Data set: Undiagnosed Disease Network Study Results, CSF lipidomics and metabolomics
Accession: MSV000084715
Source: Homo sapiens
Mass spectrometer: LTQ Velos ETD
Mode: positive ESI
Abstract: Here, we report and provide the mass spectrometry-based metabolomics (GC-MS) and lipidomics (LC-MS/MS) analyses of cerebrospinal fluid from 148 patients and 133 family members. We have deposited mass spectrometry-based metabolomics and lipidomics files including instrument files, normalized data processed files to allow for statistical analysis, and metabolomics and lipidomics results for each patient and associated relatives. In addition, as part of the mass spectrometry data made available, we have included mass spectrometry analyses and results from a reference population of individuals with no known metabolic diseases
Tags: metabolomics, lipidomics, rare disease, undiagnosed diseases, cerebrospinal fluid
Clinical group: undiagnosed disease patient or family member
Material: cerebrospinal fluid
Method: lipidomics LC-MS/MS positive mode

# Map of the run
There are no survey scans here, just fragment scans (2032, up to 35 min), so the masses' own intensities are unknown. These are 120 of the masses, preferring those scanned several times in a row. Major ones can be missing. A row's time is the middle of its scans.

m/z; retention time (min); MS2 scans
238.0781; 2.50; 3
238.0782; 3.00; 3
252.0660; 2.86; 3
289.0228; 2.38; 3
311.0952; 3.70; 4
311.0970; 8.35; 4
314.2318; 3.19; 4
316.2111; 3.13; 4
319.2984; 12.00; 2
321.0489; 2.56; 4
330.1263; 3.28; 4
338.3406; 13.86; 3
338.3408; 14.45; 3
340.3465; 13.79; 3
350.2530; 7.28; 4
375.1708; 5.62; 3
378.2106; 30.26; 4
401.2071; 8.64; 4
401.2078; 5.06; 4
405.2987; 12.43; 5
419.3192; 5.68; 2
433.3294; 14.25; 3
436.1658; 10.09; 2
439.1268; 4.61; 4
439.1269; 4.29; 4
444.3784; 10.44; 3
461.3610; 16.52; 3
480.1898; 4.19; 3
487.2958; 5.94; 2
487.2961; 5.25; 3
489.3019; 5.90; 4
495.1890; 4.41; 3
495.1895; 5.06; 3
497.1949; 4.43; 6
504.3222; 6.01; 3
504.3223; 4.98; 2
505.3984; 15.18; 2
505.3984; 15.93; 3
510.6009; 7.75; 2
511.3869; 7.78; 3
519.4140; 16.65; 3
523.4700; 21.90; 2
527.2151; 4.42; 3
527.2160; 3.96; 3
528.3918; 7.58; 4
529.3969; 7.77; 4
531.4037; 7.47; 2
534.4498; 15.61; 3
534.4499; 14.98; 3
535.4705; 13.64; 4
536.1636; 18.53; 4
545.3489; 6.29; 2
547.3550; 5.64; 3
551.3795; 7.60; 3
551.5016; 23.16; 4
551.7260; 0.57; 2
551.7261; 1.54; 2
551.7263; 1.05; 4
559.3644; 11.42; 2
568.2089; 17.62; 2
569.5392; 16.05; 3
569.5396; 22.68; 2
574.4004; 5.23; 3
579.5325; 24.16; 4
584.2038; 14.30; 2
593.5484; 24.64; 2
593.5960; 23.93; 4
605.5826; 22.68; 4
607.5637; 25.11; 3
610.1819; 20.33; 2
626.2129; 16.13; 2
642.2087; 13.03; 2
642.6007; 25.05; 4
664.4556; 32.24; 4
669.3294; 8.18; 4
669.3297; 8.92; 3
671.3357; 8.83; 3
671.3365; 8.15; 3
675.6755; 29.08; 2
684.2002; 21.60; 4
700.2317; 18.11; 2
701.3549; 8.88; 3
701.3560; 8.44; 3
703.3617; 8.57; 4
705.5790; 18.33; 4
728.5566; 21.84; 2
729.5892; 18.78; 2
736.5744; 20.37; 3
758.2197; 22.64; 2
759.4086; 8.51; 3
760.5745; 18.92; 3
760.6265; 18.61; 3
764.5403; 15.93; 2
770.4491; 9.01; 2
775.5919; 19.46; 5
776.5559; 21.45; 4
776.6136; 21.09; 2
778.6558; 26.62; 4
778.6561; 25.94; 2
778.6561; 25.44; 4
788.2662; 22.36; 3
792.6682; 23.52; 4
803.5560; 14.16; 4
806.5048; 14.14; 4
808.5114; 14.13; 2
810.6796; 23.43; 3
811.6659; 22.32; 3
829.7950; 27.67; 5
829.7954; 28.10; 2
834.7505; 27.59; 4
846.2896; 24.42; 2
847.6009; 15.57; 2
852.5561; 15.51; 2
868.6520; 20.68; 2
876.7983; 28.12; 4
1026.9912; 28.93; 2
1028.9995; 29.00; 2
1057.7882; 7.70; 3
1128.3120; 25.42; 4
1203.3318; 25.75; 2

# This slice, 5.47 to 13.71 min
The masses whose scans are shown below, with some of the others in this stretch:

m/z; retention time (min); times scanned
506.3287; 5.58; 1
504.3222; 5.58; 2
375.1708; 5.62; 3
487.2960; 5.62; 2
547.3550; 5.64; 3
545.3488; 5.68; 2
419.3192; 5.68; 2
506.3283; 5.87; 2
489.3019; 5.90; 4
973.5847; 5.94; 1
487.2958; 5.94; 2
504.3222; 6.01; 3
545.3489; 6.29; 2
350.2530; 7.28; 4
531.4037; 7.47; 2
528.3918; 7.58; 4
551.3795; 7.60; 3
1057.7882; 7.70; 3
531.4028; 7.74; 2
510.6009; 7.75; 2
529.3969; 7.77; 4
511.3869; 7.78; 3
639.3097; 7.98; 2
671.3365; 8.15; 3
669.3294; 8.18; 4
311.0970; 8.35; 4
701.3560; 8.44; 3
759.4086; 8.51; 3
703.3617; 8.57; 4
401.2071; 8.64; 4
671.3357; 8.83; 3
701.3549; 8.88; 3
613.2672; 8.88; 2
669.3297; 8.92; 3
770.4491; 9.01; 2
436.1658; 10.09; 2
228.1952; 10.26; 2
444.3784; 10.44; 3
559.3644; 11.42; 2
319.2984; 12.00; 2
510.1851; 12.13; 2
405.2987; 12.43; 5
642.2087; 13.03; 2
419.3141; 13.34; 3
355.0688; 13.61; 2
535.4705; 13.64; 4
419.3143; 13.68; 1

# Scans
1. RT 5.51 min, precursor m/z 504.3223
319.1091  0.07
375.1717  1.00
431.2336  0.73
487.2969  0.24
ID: Tentative composition C29H47NO4P+. Estimated probability 0.59.
Ranked candidates for C29H43O4P [M+NH4]+:
- CC(C)(C)c1cc2c(c(C(C)(C)C)c1)OP(=O)(O)Oc1c(cc(C(C)(C)C)cc1C(C)(C)C)C2, p=47%
- not listed, p=53%
Assigned peaks:
- 319.1091 C17H20O4P+
- 375.1717 C21H28O4P+
- 431.2336 C25H36O4P+
- 487.2969 C29H44O4P+

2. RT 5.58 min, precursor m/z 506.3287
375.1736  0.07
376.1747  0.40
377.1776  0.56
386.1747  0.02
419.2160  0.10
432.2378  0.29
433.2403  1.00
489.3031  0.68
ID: Tentative composition C29H47NO4P+. The selected precursor is its M+2 isotope peak.

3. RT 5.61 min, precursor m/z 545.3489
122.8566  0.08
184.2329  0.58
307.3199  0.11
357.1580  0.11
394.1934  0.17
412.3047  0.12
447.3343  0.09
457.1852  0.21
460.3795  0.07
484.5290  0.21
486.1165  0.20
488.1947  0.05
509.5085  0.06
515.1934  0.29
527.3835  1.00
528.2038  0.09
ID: Tentative composition C31H50N2O4P+. This ion alone may not settle the call. Some main peaks are unassigned, so the spectrum may be mixed.

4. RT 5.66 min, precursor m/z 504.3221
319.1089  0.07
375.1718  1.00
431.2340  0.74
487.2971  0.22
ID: Tentative composition C29H47NO4P+. Estimated probability 0.59.
Ranked candidates for C29H43O4P [M+NH4]+:
- CC(C)(C)c1cc2c(c(C(C)(C)C)c1)OP(=O)(O)Oc1c(cc(C(C)(C)C)cc1C(C)(C)C)C2, p=47%
- not listed, p=53%
Assigned peaks:
- 319.1089 C17H20O4P+
- 375.1718 C21H28O4P+
- 431.2340 C25H36O4P+
- 487.2971 C29H44O4P+

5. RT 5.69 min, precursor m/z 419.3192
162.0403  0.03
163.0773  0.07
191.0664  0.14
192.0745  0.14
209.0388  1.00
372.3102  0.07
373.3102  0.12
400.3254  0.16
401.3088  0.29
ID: Mass differences fit H2O to 401.3088. Ranked ion formulas (unconfirmed): C23H47O4S+, score 0.14. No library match.

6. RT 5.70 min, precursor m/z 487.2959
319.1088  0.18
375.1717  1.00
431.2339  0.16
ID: Tentatively CC(C)(C)c1cc2c(c(C(C)(C)C)c1)OP(=O)(O)Oc1c(cc(C(C)(C)C)cc1C(C)(C)C)C2 (C29H43O4P, [M+H]+). Estimated probability 0.54. Likely class: Organic phosphoric acids and derivatives.
Ranked candidates for C29H43O4P [M+H]+:
- CC(C)(C)c1cc2c(c(C(C)(C)C)c1)OP(=O)(O)Oc1c(cc(C(C)(C)C)cc1C(C)(C)C)C2, p=54%
- CC(C)(C)c1ccc2c(C(C)(C)C)c1Cc1c(C(C)(C)C)ccc(c1C(C)(C)C)OP(=O)(O)O2, p=4%
- COP1(=O)Oc2c(cc(C(C)(C)C)cc2C(C)(C)C)-c2cc(C(C)(C)C)cc(C(C)(C)C)c2O1, p=4%
- CC(C)(C)c1cc2c(c(C(C)(C)C)c1)Cc1c(cc(C(C)(C)C)cc1C(C)(C)C)OP(=O)(O)O2, p=4%
- not listed, p=34%
Assigned peaks:
- 319.1088 C17H20O4P+
- 375.1717 C21H28O4P+
- 431.2339 C25H36O4P+

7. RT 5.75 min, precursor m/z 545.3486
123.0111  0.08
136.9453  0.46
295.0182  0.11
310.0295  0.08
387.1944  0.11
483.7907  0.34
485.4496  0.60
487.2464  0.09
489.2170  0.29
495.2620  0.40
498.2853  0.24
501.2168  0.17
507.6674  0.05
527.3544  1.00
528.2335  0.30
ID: Tentative composition C31H50N2O4P+. This ion alone may not settle the call. Some main peaks are unassigned, so the spectrum may be mixed.

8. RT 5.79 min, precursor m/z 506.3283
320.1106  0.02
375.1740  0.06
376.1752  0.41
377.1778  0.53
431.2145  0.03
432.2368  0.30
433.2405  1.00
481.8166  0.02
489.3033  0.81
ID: Tentative composition C29H47NO4P+. The selected precursor is its M+2 isotope peak.

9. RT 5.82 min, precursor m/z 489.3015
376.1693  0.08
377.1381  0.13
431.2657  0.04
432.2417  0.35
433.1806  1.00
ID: Tentative composition C29H44O4P+. The selected precursor is its M+2 isotope peak.

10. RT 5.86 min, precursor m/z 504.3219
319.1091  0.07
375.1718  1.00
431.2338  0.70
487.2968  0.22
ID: Tentative composition C29H47NO4P+. Estimated probability 0.59.
Ranked candidates for C29H43O4P [M+NH4]+:
- CC(C)(C)c1cc2c(c(C(C)(C)C)c1)OP(=O)(O)Oc1c(cc(C(C)(C)C)cc1C(C)(C)C)C2, p=47%
- not listed, p=53%
Assigned peaks:
- 319.1091 C17H20O4P+
- 375.1718 C21H28O4P+
- 431.2338 C25H36O4P+
- 487.2968 C29H44O4P+

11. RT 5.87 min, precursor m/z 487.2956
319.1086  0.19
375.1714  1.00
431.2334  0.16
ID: Tentatively CC(C)(C)c1cc2c(c(C(C)(C)C)c1)OP(=O)(O)Oc1c(cc(C(C)(C)C)cc1C(C)(C)C)C2 (C29H43O4P, [M+H]+). Estimated probability 0.53. Likely class: Organic phosphoric acids and derivatives.
Ranked candidates for C29H43O4P [M+H]+:
- CC(C)(C)c1cc2c(c(C(C)(C)C)c1)OP(=O)(O)Oc1c(cc(C(C)(C)C)cc1C(C)(C)C)C2, p=53%
- CC(C)(C)c1ccc2c(C(C)(C)C)c1Cc1c(C(C)(C)C)ccc(c1C(C)(C)C)OP(=O)(O)O2, p=4%
- COP1(=O)Oc2c(cc(C(C)(C)C)cc2C(C)(C)C)-c2cc(C(C)(C)C)cc(C(C)(C)C)c2O1, p=4%
- CC(C)(C)c1cc2c(c(C(C)(C)C)c1)Cc1c(cc(C(C)(C)C)cc1C(C)(C)C)OP(=O)(O)O2, p=4%
- not listed, p=35%
Assigned peaks:
- 319.1086 C17H20O4P+
- 375.1714 C21H28O4P+
- 431.2334 C25H36O4P+

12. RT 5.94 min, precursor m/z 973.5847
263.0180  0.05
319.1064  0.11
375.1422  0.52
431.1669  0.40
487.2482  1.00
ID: Tentative composition C58H87O8P2+. This scan alone may not settle the call. Estimated probability 0.82.
Assigned peaks:
- 319.1064 C10H25O7P2+
- 487.2482 C31H35O5+

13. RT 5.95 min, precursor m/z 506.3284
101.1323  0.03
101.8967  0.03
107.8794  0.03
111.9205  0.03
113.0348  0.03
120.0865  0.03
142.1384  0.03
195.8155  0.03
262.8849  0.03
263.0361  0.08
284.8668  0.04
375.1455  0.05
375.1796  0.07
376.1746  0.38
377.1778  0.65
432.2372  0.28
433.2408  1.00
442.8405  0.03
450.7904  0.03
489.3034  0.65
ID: Tentative composition C29H47NO4P+. The selected precursor is its M+2 isotope peak.

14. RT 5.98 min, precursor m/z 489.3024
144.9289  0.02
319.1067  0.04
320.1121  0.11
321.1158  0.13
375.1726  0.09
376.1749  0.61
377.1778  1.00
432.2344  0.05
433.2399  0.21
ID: Tentative composition C29H44O4P+. The selected precursor is its M+2 isotope peak.

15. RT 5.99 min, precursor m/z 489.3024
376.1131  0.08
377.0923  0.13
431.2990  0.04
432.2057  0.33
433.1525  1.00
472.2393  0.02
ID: Tentative composition C29H44O4P+. The selected precursor is its M+2 isotope peak.

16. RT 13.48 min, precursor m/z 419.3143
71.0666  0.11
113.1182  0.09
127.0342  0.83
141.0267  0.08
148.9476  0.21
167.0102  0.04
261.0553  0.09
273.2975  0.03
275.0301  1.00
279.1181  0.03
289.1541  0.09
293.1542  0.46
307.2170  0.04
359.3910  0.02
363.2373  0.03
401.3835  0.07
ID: Composition C26H43O4+; not identified further. This scan alone may not settle the call. Some main peaks are unassigned, so the spectrum may be mixed.

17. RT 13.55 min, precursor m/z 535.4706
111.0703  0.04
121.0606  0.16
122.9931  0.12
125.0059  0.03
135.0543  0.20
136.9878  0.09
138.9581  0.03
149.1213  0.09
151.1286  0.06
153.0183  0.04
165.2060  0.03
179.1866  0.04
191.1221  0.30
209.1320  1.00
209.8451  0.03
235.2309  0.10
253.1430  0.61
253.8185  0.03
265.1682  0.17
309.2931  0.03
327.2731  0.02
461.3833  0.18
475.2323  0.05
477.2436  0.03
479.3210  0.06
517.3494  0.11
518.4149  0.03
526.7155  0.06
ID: Tentative composition C34H63O4+.
Assigned peaks:
- 209.1320 C16H17+
- 253.1430 C14H21O4+

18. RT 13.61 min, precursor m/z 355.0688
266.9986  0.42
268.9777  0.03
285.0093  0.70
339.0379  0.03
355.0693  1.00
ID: Likely siloxane background ion. Estimated probability 0.95.

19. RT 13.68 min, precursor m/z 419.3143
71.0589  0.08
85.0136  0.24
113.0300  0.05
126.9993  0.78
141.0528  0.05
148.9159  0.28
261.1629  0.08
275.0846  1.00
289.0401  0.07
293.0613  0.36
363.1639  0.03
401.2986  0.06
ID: Tentative composition C26H43O4+. This scan alone may not settle the call. Some main peaks are unassigned, so the spectrum may be mixed.

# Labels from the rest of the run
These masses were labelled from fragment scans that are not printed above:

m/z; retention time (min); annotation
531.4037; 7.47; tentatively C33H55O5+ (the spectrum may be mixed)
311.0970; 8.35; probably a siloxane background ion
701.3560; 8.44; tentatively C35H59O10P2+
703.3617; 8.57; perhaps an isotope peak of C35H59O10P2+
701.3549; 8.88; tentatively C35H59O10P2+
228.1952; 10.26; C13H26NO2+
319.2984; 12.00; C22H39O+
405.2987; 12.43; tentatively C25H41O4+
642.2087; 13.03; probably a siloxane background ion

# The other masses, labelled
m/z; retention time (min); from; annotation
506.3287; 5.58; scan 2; perhaps an isotope peak of C29H47NO4P+
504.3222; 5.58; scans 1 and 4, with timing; probably [M+NH4]+ of the molecule that gives 487.2960 (C29H43O4P), usually a lab contaminant
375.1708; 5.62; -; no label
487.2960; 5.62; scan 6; tentatively CC(C)(C)c1cc2c(c(C(C)(C)C)c1)OP(=O)(O)Oc1c(cc(C(C)(C)C)cc1C(C)(C)C)C2, C29H43O4P [M+H]+, usually a lab contaminant
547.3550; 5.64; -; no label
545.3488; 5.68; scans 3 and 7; tentatively C31H50N2O4P+ (the spectrum may be mixed)
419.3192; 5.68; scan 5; no label
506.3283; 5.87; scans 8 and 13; perhaps an isotope peak of C29H47NO4P+
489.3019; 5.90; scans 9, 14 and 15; perhaps an isotope peak of C29H44O4P+
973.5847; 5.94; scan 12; tentatively C58H87O8P2+
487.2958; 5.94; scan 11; tentatively CC(C)(C)c1cc2c(c(C(C)(C)C)c1)OP(=O)(O)Oc1c(cc(C(C)(C)C)cc1C(C)(C)C)C2, C29H43O4P [M+H]+, usually a lab contaminant
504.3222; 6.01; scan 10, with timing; probably [M+NH4]+ of the molecule that gives 487.2958 (C29H43O4P), usually a lab contaminant
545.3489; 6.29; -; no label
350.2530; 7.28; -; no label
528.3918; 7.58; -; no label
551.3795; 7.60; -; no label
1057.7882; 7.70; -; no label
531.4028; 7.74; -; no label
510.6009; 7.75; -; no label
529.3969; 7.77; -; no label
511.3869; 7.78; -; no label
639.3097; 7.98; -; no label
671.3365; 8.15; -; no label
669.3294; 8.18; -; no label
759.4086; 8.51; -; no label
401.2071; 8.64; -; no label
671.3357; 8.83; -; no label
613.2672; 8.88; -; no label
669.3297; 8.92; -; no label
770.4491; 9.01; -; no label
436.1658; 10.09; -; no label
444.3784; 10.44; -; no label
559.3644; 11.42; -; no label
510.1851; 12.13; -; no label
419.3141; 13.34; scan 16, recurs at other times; probably C26H43O4+ (the spectrum may be mixed) (perhaps background, or a peak's tail)
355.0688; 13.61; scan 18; probably a siloxane background ion
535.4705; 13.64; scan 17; tentatively C34H63O4+
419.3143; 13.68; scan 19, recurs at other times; tentatively C26H43O4+ (the spectrum may be mixed) (perhaps background, or a peak's tail)

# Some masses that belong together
- At 5.62 min, 2 masses probably come from one molecule, tentatively CC(C)(C)c1cc2c(c(C(C)(C)C)c1)OP(=O)(O)Oc1c(cc(C(C)(C)C)cc1C(C)(C)C)C2 (C29H43O4P), usually a lab contaminant: 487.2960 [M+H]+ and 504.3222 [M+NH4]+.
- At 5.94 min, 2 masses probably come from one molecule, tentatively CC(C)(C)c1cc2c(c(C(C)(C)C)c1)OP(=O)(O)Oc1c(cc(C(C)(C)C)cc1C(C)(C)C)C2 (C29H43O4P), usually a lab contaminant: 487.2958 [M+H]+ and 504.3222 [M+NH4]+.